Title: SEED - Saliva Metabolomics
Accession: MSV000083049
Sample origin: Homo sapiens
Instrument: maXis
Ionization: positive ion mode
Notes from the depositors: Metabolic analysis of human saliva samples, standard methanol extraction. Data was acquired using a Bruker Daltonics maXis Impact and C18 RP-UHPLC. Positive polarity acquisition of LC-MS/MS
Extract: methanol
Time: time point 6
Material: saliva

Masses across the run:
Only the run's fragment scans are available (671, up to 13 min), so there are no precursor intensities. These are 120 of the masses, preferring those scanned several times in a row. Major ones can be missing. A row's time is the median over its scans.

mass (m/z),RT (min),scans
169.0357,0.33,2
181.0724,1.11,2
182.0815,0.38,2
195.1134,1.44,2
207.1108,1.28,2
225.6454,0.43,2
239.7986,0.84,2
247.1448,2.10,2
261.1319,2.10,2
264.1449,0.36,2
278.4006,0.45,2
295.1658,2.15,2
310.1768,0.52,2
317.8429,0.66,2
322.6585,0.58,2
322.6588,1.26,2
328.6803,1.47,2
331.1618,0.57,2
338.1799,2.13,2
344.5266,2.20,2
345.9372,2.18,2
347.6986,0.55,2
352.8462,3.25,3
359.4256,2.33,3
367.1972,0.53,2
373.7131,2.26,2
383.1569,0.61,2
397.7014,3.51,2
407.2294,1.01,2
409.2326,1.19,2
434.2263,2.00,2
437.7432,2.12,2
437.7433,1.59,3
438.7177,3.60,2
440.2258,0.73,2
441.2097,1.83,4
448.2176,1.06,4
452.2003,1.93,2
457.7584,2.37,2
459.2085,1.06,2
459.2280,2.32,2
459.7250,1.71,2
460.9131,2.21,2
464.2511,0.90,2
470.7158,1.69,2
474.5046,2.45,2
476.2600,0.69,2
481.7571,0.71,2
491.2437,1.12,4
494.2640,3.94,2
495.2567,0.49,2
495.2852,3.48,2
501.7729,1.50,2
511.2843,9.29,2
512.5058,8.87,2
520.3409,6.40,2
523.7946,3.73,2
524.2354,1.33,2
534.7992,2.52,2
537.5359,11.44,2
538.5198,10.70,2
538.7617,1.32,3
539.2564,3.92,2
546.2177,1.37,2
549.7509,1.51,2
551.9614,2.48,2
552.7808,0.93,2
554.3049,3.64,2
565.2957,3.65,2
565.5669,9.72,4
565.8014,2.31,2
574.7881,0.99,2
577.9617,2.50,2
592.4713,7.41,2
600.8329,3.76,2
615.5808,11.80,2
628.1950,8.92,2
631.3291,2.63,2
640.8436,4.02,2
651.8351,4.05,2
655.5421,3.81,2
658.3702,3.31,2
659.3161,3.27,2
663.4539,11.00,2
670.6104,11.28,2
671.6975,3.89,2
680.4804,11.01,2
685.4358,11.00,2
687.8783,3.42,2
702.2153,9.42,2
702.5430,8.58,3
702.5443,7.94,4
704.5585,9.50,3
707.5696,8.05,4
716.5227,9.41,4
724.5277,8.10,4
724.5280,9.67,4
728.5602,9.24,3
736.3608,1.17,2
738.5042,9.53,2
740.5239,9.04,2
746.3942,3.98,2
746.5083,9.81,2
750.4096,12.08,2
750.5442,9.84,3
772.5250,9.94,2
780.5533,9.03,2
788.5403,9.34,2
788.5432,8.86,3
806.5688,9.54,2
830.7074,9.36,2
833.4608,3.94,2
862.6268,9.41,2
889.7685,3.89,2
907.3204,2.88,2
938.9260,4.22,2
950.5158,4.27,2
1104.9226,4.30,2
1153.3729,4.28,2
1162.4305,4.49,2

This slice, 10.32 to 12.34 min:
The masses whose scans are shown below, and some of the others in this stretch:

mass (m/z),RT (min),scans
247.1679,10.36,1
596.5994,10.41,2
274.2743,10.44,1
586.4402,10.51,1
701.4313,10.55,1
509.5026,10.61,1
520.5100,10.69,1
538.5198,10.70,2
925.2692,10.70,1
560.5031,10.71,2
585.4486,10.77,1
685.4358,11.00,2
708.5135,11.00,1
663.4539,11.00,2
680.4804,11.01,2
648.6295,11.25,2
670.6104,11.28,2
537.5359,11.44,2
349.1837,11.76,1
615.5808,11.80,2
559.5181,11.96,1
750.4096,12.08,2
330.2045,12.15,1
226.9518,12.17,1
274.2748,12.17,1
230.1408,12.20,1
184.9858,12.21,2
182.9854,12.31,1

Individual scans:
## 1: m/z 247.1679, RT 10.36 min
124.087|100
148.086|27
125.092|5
Tentative composition C12H19N6+.

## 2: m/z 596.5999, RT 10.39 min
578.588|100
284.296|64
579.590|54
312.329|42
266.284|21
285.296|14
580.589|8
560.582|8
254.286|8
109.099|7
Tentative composition C38H78NO3+. A better scan would help confirm this.

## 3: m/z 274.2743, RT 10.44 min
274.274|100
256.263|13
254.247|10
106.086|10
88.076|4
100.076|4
C16H36NO2+; most likely C16H35NO2 as [M+H]+. No structure assigned.
Chance of each structure:
  Lauryldiethanolamine, CCCCCCCCCCCCN(CCO)CCO as [M+H]+: 0.38
  Palmitic acid, CCCCCCCCCCCCCCCC(=O)O as [M+NH4]+: 0.06
  something else: 0.56

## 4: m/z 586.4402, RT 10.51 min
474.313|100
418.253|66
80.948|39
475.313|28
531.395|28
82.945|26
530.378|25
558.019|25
Tentative composition C36H61NO3P+.

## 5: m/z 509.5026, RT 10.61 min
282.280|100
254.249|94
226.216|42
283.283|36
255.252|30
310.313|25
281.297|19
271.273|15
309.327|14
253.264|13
C32H65N2O2+; most likely C32H64N2O2 as [M+H]+. No structure assigned.
Chance of each structure for C32H64N2O2 [M+H]+:
  N-[2-(tetradecanoylamino)ethyl]hexadecanamide, CCCCCCCCCCCCCCCC(=O)NCCNC(=O)CCCCCCCCCCCCC: 0.50
  something else: 0.50

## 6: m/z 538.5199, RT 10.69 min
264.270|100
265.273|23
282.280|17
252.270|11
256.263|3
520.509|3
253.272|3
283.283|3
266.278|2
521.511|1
Lipid: Cer 18:1;O2/16:0 (C34H67NO3, [M+H]+).

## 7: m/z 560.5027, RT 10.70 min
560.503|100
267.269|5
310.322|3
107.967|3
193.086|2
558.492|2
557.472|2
Elutes with scan 6, and the two masses fit one molecule, C34H67NO3, as [M+H]+ there and [M+Na]+ here. From this scan alone: Tentative composition C36H66NO3+. A better scan would help confirm this.

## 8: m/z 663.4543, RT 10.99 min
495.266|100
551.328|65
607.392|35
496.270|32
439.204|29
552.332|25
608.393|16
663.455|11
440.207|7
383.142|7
Tris(2,4-di-tert-butylphenyl)phosphate, C42H63O4P, [M+H]+, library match (level 2). SMILES CC(C)(C)c1ccc(OP(=O)(Oc2ccc(C(C)(C)C)cc2C(C)(C)C)Oc2ccc(C(C)(C)C)cc2C(C)(C)C)c(C(C)(C)C)c1

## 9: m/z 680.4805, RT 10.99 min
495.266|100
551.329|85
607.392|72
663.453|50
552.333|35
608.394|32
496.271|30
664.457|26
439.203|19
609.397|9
Appears at about the same time as scan 8, and together they fit one molecule, C42H63O4P, as [M+H]+ there and [M+NH4]+ here. Likely Tris(2,4-di-tert-butylphenyl)phosphate, CC(C)(C)c1ccc(OP(=O)(Oc2ccc(C(C)(C)C)cc2C(C)(C)C)Oc2ccc(C(C)(C)C)cc2C(C)(C)C)c(C(C)(C)C)c1 (C42H63O4P, [M+NH4]+). Class: Organic phosphoric acids and derivatives.
Chance of each structure for C42H63O4P [M+NH4]+:
  Tris(2,4-di-tert-butylphenyl)phosphate, CC(C)(C)c1ccc(OP(=O)(Oc2ccc(C(C)(C)C)cc2C(C)(C)C)Oc2ccc(C(C)(C)C)cc2C(C)(C)C)c(C(C)(C)C)c1: 0.80
  something else: 0.20

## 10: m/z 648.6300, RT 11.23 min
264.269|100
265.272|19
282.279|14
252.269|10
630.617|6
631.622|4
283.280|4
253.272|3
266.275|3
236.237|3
Level 3: Cer 18:1;O2/24:1 | C42H81NO3 | [M+H]+. Double-bond positions are not determined.

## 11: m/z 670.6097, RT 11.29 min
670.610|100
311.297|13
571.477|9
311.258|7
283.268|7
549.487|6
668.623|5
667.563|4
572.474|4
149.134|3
Elutes with scan 10, and the two masses fit one molecule, C42H81NO3, as [M+H]+ there and [M+Na]+ here. So this ion is probably C42H81NNaO3+.

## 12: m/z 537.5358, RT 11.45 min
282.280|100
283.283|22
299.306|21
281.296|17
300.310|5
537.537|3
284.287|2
[M+H]+ of C34H68N2O2; a weak lead is N-[2-(hexadecanoylamino)ethyl]hexadecanamide, CCCCCCCCCCCCCCCC(=O)NCCNC(=O)CCCCCCCCCCCCCCC or something close to it.

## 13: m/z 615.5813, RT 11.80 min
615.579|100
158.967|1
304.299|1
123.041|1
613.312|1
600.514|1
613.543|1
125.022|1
Ion formula C38H76N2NaO2+; adduct and structure open. This ion alone may not settle the call.

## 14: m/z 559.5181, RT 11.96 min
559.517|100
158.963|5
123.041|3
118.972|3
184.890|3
Likely inorganic or metal-containing ion.

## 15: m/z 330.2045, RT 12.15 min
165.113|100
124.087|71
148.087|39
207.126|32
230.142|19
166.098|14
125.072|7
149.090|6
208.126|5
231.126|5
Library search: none. No confident formula. Small ions: 125.072 C6H9N2O+, 124.087 C6H10N3+.

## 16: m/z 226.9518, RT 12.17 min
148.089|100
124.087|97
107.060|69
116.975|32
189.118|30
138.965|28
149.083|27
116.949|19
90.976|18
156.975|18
Likely salt cluster ion. A better scan would help confirm this.

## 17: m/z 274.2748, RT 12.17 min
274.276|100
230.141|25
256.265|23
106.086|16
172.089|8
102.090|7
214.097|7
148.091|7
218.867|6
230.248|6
Ion formula C16H36NO2+; adduct and structure open. A better scan would help confirm this.

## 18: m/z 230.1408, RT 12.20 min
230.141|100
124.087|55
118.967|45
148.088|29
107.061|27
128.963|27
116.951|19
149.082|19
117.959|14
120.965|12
Tentative composition C12H16N5+. A better scan would help confirm this.

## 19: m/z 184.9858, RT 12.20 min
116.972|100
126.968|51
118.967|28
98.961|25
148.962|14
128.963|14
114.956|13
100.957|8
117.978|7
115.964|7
Likely inorganic or metal-containing ion.

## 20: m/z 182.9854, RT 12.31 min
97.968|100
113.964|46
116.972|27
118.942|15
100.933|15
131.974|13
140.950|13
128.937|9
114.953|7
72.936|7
Likely inorganic or metal-containing ion.

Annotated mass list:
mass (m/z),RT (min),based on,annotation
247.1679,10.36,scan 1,tentatively C12H19N6+
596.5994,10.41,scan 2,tentatively C38H78NO3+
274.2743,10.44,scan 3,probably C16H35NO2 [M+H]+
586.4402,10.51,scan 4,tentatively C36H61NO3P+
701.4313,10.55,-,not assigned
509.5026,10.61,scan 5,probably C32H64N2O2 [M+H]+
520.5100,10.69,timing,probably [M+H-H2O]+ of the molecule that gives 538.5198 (Cer 18:1;O2/16:0)
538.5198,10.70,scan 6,"Cer 18:1;O2/16:0, C34H67NO3 [M+H]+"
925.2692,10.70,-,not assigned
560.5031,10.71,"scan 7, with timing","tentatively C36H66NO3+, though it may just be [M+Na]+ of the molecule that gives 538.5198 (Cer 18:1;O2/16:0)"
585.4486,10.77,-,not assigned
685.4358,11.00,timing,"probably [M+Na]+ of the molecule that gives 663.4539 (putatively Tris(2,4-di-tert-butylphenyl)phosphate), usually a lab contaminant"
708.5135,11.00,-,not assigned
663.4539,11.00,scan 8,"putatively Tris(2,4-di-tert-butylphenyl)phosphate, C42H63O4P [M+H]+, usually a lab contaminant"
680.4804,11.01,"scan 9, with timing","probably [M+NH4]+ of the molecule that gives 663.4539 (putatively Tris(2,4-di-tert-butylphenyl)phosphate), usually a lab contaminant"
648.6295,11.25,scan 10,"Cer 18:1;O2/24:1, C42H81NO3 [M+H]+"
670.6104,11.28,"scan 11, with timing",probably [M+Na]+ of the molecule that gives 648.6295 (Cer 18:1;O2/24:1)
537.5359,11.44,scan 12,"tentatively N-[2-(hexadecanoylamino)ethyl]hexadecanamide or an isomer, C34H68N2O2 [M+H]+, usually a lab contaminant"
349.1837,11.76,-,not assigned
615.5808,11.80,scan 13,probably C38H76N2NaO2+
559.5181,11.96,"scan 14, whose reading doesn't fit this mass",not assigned
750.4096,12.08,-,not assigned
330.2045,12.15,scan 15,not assigned
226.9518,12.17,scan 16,probably a salt cluster ion
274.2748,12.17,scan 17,probably C16H36NO2+
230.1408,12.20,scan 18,tentatively C12H16N5+
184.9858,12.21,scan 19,probably an inorganic or metal-containing ion
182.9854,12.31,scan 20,probably an inorganic or metal-containing ion

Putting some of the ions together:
- At 10.70 min, 2 masses probably come from one molecule, Cer 18:1;O2/16:0 (C34H67NO3): 538.5198 [M+H]+ and 520.5100 [M+H-H2O]+.
- At 11.00 min, 3 masses probably come from one molecule, putatively Tris(2,4-di-tert-butylphenyl)phosphate (C42H63O4P), usually a lab contaminant: 663.4539 [M+H]+, 685.4358 [M+Na]+ and 680.4804 [M+NH4]+.
- At 11.25 min, 2 masses probably come from one molecule, Cer 18:1;O2/24:1 (C42H81NO3): 648.6295 [M+H]+ and 670.6104 [M+Na]+.